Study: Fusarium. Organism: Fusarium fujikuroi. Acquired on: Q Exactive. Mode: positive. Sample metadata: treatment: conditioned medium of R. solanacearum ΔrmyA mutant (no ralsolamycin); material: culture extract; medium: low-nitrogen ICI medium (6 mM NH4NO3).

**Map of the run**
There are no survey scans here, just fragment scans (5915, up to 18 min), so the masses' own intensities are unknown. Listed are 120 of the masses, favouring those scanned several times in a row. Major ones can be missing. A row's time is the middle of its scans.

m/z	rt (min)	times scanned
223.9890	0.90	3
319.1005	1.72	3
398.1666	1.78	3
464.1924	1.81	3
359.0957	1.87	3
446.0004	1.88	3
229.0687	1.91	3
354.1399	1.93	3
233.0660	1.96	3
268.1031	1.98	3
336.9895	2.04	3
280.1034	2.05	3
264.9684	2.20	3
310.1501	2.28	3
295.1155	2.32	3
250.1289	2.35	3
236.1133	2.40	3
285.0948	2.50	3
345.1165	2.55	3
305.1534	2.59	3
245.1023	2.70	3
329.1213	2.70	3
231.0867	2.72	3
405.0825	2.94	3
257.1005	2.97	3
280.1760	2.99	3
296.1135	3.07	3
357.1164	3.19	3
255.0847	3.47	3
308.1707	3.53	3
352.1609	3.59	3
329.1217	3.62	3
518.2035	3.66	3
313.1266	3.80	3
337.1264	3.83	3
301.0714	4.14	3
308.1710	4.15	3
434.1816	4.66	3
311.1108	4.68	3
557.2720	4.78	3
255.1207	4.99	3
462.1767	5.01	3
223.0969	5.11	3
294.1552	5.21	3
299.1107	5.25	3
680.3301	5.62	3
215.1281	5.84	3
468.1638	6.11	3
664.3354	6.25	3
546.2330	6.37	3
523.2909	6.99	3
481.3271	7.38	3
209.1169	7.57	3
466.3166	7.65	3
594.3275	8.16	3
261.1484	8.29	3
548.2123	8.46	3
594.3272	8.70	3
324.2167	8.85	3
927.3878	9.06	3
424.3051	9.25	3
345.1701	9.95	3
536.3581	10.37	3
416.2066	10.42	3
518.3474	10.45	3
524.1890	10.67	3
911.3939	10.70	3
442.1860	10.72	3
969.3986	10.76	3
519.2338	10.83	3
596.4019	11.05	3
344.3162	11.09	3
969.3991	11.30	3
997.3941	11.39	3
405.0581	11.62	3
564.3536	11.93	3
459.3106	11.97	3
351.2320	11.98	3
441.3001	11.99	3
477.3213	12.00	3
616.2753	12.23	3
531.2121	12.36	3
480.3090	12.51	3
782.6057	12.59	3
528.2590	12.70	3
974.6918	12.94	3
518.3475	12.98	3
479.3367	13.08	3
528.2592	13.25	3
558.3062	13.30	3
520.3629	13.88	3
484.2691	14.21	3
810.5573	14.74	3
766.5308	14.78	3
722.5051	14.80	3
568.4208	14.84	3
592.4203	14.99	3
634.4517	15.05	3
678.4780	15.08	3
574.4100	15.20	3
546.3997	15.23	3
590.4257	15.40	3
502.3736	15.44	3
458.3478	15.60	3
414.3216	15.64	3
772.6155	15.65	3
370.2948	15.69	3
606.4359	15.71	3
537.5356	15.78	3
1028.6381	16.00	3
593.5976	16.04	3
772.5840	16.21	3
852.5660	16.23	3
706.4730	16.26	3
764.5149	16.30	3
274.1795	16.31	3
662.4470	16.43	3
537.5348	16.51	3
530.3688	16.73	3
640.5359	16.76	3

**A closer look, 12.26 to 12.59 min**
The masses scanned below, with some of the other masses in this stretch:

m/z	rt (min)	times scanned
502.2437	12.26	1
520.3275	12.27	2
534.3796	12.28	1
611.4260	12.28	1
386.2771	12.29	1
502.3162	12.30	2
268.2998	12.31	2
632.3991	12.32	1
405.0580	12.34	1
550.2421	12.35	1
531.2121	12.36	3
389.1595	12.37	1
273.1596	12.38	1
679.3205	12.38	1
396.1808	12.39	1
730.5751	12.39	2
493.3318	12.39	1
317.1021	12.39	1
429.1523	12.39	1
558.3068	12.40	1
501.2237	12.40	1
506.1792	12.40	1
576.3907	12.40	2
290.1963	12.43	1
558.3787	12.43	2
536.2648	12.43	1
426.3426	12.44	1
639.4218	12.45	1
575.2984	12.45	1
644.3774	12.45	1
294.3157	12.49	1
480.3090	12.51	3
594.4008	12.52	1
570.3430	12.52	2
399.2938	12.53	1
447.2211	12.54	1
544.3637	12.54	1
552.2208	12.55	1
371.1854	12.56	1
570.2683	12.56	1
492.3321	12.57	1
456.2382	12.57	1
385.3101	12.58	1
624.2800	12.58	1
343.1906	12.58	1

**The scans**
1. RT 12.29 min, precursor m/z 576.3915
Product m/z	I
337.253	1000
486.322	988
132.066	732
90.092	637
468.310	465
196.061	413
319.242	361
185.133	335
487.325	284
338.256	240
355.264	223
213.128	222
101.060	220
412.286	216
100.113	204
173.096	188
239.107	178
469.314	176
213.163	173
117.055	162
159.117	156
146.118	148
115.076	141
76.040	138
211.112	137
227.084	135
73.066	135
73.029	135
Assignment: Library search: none. Formula: undetermined. Fragments with one fitting formula: 132.066 C5H10NO3+, 117.055 C5H9O3+, 115.076 C6H11O2+, 101.060 C5H9O2+, 100.113 C6H14N+, 90.092 C4H12NO+, 73.029 C3H5O2+.

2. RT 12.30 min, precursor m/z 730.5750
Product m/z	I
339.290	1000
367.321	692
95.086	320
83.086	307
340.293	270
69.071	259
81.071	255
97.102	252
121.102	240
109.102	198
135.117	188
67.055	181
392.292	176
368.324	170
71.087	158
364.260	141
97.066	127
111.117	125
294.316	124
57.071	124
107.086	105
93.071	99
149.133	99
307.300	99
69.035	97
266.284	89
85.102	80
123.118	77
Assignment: Composition C41H81NO7P+; not identified further.
Annotated peaks: 392.292: C24H40O4+• | 367.321: C23H43O3+ | 339.290: C21H39O3+ | 307.300: C21H39O+ | 294.316: C20H40N+ | 266.284: C18H36N+ | 149.133: C11H17+ | 135.117: C10H15+ | 123.118: C9H15+ | 121.102: C9H13+ | 111.117: C8H15+ | 109.102: C8H13+ | 107.086: C8H11+ | 97.102: C7H13+ | 97.066: C6H9O+ | 95.086: C7H11+ | 93.071: C7H9+ | 85.102: C6H13+ | 83.086: C6H11+ | 81.071: C6H9+ | 71.087: C5H11+ | 69.071: C5H9+ | 69.035: C4H5O+ | 67.055: C5H7+ | 57.071: C4H9+

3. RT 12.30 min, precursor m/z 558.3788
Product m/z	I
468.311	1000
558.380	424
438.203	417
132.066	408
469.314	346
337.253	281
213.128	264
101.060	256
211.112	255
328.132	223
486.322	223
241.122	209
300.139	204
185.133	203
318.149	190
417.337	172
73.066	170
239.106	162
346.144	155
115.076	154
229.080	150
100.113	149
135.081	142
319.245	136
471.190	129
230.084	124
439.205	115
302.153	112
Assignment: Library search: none. Formula: undetermined. Fragments with one fitting formula: 135.081 C9H11O+, 132.066 C5H10NO3+, 115.076 C6H11O2+, 101.060 C5H9O2+, 100.113 C6H14N+.

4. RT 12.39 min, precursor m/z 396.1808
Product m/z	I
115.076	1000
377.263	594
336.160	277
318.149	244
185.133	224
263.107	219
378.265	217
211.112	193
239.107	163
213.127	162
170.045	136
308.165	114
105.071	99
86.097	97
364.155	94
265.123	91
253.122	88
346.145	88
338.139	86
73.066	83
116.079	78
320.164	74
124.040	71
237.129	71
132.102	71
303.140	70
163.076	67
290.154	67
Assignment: Tentative composition C23H26NO5+.
Annotated peaks: 364.155: C22H22NO4+ (CH4O lost) | 346.145: C22H20NO3+ | 338.139: C20H20NO4+ (C3H6O lost) | 336.160: C21H22NO3+ (C2H4O2 lost) | 320.164: C21H22NO2+ (C2H4O3 lost) | 318.149: C21H20NO2+ (C2H6O3 lost) | 308.165: C20H22NO2+ (C3H4O3 lost) | 303.140: C21H19O2+ (C2H7NO3 lost) | 265.123: C18H17O2+ (C5H9NO3 lost) | 263.107: C18H15O2+ (C5H11NO3 lost) | 239.107: C16H15O2+ (C7H11NO3 lost) | 237.129: C17H17O+ (C6H9NO4 lost) | 213.127: C15H17O+ (C8H9NO4 lost) | 211.112: C15H15O+ (C8H11NO4 lost) | 185.133: C14H17+ | 170.045: C7H8NO4+ | 163.076: C10H11O2+ | 132.102: C6H14NO2+ | 124.040: C6H6NO2+ | 115.076: C6H11O2+ | 105.071: C8H9+ | 86.097: C5H12N+ | 73.066: C4H9O+

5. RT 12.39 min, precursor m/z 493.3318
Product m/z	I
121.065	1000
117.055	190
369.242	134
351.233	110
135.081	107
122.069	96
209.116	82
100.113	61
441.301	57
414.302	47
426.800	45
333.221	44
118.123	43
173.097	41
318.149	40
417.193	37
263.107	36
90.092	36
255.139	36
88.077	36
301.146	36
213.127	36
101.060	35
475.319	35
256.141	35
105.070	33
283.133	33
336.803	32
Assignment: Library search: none. Formula: undetermined. Fragments with one fitting formula: 135.081 C9H11O+, 121.065 C8H9O+, 117.055 C5H9O3+, 100.113 C6H14N+.

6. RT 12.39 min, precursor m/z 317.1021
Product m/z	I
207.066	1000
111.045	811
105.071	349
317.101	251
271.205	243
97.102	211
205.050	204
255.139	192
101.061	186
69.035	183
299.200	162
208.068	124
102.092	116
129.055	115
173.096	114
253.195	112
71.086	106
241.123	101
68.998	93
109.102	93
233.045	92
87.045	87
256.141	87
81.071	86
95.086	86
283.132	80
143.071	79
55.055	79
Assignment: Tentative composition C17H17O6+.
Annotated peaks: 317.101: C17H17O6+ (precursor) | 233.045: C12H9O5+ (C5H8O lost) | 207.066: C11H11O4+ (C6H6O2 lost) | 205.050: C11H9O4+ (C6H8O2 lost) | 173.096: C12H13O+ (C5H4O5 lost) | 143.071: C7H11O3+ (C10H6O3 lost) | 129.055: C6H9O3+ (C11H8O3 lost) | 111.045: C6H7O2+ | 105.071: C8H9+ | 101.061: C5H9O2+ | 95.086: C7H11+ | 87.045: C4H7O2+ | 81.071: C6H9+ | 71.086: C5H11+ | 69.035: C4H5O+ | 68.998: C3HO2+ | 55.055: C4H7+

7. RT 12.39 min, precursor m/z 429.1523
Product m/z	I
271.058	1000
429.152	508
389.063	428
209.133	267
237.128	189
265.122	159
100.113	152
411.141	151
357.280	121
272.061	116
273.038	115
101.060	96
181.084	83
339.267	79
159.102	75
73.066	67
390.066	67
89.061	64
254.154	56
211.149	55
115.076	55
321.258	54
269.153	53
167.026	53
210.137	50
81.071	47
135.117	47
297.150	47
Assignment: Likely formula C21H26O8 ([M+Na]+, ion C21H26NaO8+).
Annotated peaks: 429.152: C21H26NaO8+ (precursor) | 297.150: C19H21O3+ (C2H5NaO5 lost) | 273.038: C12H10NaO6+ (C9H16O2 lost) | 271.058: C13H12NaO5+ (C8H14O3 lost) | 269.153: C18H21O2+ (C3H5NaO6 lost) | 265.122: C18H17O2+ | 237.128: C17H17O+ (C4H9NaO7 lost) | 211.149: C16H19+ | 209.133: C16H17+ | 181.084: C8H14NaO3+ | 159.102: C8H15O3+ | 135.117: C10H15+ | 115.076: C6H11O2+ | 101.060: C5H9O2+ | 89.061: C4H9O2+ | 81.071: C6H9+ | 73.066: C4H9O+

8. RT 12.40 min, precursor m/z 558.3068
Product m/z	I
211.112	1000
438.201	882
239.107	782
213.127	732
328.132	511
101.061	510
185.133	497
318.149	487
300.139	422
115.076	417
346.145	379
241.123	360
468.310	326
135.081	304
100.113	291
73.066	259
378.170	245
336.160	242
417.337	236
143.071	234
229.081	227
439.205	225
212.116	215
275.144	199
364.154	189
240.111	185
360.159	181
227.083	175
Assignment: Likely formula C31H43NO8 ([M+H]+, ion C31H44NO8+).
Annotated peaks: 378.170: C20H26O7+• | 364.154: C19H24O7+• | 360.159: C20H24O6+• | 336.160: C21H22NO3+ | 328.132: C19H20O5+• | 300.139: C21H18NO+ | 275.144: C20H19O+ | 241.123: C16H17O2+ | 239.107: C16H15O2+ | 213.127: C15H17O+ | 211.112: C15H15O+ | 185.133: C14H17+ | 143.071: C7H11O3+ | 135.081: C9H11O+ | 115.076: C6H11O2+ | 101.061: C5H9O2+ | 100.113: C6H14N+ | 73.066: C4H9O+

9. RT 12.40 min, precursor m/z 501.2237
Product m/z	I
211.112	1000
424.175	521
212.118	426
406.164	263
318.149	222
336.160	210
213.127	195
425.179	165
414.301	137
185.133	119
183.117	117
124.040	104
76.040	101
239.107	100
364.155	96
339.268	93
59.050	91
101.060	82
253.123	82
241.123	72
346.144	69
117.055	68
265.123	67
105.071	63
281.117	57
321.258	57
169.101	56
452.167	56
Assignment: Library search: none. Formula: undetermined. Fragments with one fitting formula: 169.101 C13H13+, 124.040 C6H6NO2+, 117.055 C5H9O3+, 105.071 C8H9+, 101.060 C5H9O2+.

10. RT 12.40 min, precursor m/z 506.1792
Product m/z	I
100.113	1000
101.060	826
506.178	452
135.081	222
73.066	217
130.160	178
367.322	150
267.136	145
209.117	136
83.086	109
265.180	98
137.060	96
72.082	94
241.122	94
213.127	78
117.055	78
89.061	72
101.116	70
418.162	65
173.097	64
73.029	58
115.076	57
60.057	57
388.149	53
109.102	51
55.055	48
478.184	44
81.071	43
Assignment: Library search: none. Tentative formulas, best first: C21H33NO11P+ 0.09. Fragments with one fitting formula: 135.081 C9H11O+, 130.160 C8H20N+, 117.055 C5H9O3+, 115.076 C6H11O2+, 109.102 C8H13+, 101.060 C5H9O2+, 100.113 C6H14N+, 89.061 C4H9O2+, 83.086 C6H11+, 73.029 C3H5O2+.

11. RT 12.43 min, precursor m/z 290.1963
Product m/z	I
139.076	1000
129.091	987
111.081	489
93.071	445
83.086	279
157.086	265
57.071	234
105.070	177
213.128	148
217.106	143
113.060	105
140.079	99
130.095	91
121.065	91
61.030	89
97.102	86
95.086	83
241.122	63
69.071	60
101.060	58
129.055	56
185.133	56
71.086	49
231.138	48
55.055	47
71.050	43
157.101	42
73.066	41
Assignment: Likely formula C14H24O5 ([M+NH4]+, ion C14H28NO5+).
Annotated peaks: 157.086: C8H13O3+ (C6H15NO2 lost) | 139.076: C8H11O2+ | 129.091: C7H13O2+ (C7H15NO3 lost) | 129.055: C6H9O3+ (C8H19NO2 lost) | 121.065: C8H9O+ | 113.060: C6H9O2+ (C8H19NO3 lost) | 111.081: C7H11O+ (C7H17NO4 lost) | 105.070: C8H9+ | 101.060: C5H9O2+ (C9H19NO3 lost) | 97.102: C7H13+ (C7H15NO5 lost) | 95.086: C7H11+ (C7H17NO5 lost) | 93.071: C7H9+ | 83.086: C6H11+ | 73.066: C4H9O+ | 71.086: C5H11+ | 71.050: C4H7O+ | 69.071: C5H9+ | 61.030: C2H5O2+ | 57.071: C4H9+ | 55.055: C4H7+

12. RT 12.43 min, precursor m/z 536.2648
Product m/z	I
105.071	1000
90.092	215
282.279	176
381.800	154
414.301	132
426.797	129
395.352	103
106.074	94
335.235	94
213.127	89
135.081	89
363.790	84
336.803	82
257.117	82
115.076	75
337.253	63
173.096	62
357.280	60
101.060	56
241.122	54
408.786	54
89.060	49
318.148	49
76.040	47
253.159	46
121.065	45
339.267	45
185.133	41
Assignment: Tentative composition C26H43NNaO7S+. The call may need more than this one scan.
Annotated peaks: 414.301: C24H41NNaO3+ (C2H2O4S lost) | 357.280: C24H37O2+ (C2H6NNaO5S lost) | 339.267: C22H36NaO+ (C4H7NO6S lost) | 335.235: C22H32NaO+ | 257.117: C14H18NaO3+ | 253.159: C18H21O+ | 185.133: C14H17+ | 173.096: C12H13O+ | 135.081: C9H11O+ | 121.065: C8H9O+ | 115.076: C6H11O2+ | 105.071: C8H9+ | 101.060: C5H9O2+ | 90.092: C4H12NO+ | 76.040: C2H6NO2+

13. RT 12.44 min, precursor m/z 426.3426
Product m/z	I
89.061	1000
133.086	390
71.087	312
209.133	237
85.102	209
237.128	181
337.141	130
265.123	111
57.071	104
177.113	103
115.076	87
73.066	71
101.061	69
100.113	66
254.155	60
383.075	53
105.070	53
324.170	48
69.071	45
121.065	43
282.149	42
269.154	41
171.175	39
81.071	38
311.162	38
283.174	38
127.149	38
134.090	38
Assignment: Tentatively CCCCCCCCCOCCOCCOCCOCCOCCOCCO or a related isomer (C21H44O7, [M+NH4]+).
Annotated peaks: 177.113: C8H17O4+ | 133.086: C6H13O3+ | 121.065: C8H9O+ | 115.076: C6H11O2+ | 105.070: C8H9+ | 101.061: C5H9O2+ | 89.061: C4H9O2+ | 85.102: C6H13+ | 73.066: C4H9O+ | 71.087: C5H11+ | 69.071: C5H9+ | 57.071: C4H9+
Structure candidates for C21H44O7 [M+NH4]+, most likely first: CCCCCCCCCOCCOCCOCCOCCOCCOCCO: 0.37 | CC(C)CCCCCCOCCOCCOCCOCCOCCOCCO (in silico): 0.04 | something else: 0.59

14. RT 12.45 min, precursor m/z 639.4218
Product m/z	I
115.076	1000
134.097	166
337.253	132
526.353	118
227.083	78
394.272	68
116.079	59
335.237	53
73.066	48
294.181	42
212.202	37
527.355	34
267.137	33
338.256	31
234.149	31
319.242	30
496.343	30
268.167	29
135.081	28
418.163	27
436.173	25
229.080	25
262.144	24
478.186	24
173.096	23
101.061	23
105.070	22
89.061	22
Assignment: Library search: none. Formula: undetermined. Fragments with one fitting formula: 134.097 C9H12N+, 115.076 C6H11O2+.

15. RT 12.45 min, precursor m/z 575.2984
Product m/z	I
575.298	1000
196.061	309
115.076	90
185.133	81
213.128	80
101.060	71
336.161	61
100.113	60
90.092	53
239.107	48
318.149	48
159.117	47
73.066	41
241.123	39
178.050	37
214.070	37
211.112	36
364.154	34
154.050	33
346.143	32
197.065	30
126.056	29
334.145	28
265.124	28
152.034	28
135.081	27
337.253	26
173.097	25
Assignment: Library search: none. Formula: undetermined. Fragments with one fitting formula: 159.117 C12H15+, 154.050 C7H8NO3+, 135.081 C9H11O+, 126.056 C6H8NO2+, 115.076 C6H11O2+, 101.060 C5H9O2+, 100.113 C6H14N+, 90.092 C4H12NO+.

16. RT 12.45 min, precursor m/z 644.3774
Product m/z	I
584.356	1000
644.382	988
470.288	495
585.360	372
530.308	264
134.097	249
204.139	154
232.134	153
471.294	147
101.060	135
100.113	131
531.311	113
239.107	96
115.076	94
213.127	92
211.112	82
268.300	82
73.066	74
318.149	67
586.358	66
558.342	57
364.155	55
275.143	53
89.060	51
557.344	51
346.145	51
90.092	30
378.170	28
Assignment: Tentative composition C34H55NNaO9+.
Annotated peaks: 644.382: C34H55NNaO9+ (precursor) | 584.356: C32H51NNaO7+ (C2H4O2 lost) | 558.342: C30H49NNaO7+ (C4H6O2 lost) | 470.288: C26H41NNaO5+ (C8H14O4 lost) | 346.145: C22H20NO3+ | 275.143: C20H19O+ | 268.300: C18H38N+ | 239.107: C16H15O2+ | 232.134: C14H18NO2+ | 213.127: C15H17O+ | 211.112: C15H15O+ | 204.139: C13H18NO+ | 134.097: C9H12N+ | 115.076: C6H11O2+ | 101.060: C5H9O2+ | 100.113: C6H14N+ | 73.066: C4H9O+

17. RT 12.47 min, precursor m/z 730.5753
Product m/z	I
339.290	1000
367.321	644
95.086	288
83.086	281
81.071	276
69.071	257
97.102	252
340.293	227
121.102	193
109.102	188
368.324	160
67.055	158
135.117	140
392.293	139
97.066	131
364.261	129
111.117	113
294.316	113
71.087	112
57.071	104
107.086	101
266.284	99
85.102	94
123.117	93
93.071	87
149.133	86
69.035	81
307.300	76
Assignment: Composition C41H81NO7P+; not identified further.
Annotated peaks: 392.293: C20H43NO4P+ | 367.321: C23H43O3+ | 364.261: C18H39NO4P+ | 339.290: C21H39O3+ | 307.300: C21H39O+ | 294.316: C20H40N+ | 266.284: C18H36N+ | 149.133: C11H17+ | 135.117: C10H15+ | 123.117: C9H15+ | 121.102: C9H13+ | 111.117: C8H15+ | 109.102: C8H13+ | 107.086: C8H11+ | 97.102: C7H13+ | 97.066: C6H9O+ | 95.086: C7H11+ | 93.071: C7H9+ | 85.102: C6H13+ | 83.086: C6H11+ | 81.071: C6H9+ | 71.087: C5H11+ | 69.071: C5H9+ | 69.035: C4H5O+ | 67.055: C5H7+ | 57.071: C4H9+

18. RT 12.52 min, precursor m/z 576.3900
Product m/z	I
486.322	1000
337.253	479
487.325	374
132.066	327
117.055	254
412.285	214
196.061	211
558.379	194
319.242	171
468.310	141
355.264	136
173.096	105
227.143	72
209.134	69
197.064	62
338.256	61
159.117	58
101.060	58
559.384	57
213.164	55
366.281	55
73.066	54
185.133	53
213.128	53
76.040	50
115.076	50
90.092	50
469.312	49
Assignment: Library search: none. Formula: undetermined. Fragments with one fitting formula: 159.117 C12H15+, 132.066 C5H10NO3+, 117.055 C5H9O3+, 115.076 C6H11O2+, 101.060 C5H9O2+, 76.040 C2H6NO2+, 73.066 C4H9O+.

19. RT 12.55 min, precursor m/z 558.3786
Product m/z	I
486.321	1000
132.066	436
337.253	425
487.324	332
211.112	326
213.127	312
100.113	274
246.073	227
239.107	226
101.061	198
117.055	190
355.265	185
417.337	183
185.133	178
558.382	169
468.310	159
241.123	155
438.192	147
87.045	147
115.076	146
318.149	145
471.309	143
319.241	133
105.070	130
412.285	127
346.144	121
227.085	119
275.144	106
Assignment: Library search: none. Formula: undetermined. Fragments with one fitting formula: 132.066 C5H10NO3+, 117.055 C5H9O3+, 115.076 C6H11O2+, 105.070 C8H9+, 101.061 C5H9O2+, 100.113 C6H14N+, 87.045 C4H7O2+.

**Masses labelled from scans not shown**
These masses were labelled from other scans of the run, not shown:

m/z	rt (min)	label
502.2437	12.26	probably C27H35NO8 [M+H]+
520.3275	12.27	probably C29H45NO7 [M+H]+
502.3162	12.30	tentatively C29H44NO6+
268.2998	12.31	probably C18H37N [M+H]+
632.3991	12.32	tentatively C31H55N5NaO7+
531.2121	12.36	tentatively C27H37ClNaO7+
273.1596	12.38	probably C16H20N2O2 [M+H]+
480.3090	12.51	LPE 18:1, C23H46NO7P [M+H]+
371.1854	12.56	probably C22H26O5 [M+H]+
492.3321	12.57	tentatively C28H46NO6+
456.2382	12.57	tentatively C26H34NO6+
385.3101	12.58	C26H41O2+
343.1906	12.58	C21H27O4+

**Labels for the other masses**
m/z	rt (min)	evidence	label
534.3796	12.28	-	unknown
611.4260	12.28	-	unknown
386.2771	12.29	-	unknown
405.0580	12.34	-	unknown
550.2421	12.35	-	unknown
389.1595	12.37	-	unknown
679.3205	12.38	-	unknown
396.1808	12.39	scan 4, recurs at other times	tentatively C23H26NO5+ (perhaps background, or a peak's tail)
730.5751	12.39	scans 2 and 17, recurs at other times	C41H81NO7P+ (perhaps background, or a peak's tail)
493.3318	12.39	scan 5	unknown
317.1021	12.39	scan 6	tentatively C17H17O6+
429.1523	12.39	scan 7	probably C21H26O8 [M+Na]+
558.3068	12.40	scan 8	probably C31H43NO8 [M+H]+
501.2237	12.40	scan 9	unknown
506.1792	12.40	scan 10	unknown
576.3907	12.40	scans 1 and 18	unknown
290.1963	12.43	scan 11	probably C14H24O5 [M+NH4]+
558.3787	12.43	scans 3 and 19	unknown
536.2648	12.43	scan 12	tentatively C26H43NNaO7S+
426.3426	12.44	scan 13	tentatively CCCCCCCCCOCCOCCOCCOCCOCCOCCO or an isomer, C21H44O7 [M+NH4]+, usually a lab contaminant
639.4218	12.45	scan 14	unknown
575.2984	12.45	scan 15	unknown
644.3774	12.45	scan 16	tentatively C34H55NNaO9+
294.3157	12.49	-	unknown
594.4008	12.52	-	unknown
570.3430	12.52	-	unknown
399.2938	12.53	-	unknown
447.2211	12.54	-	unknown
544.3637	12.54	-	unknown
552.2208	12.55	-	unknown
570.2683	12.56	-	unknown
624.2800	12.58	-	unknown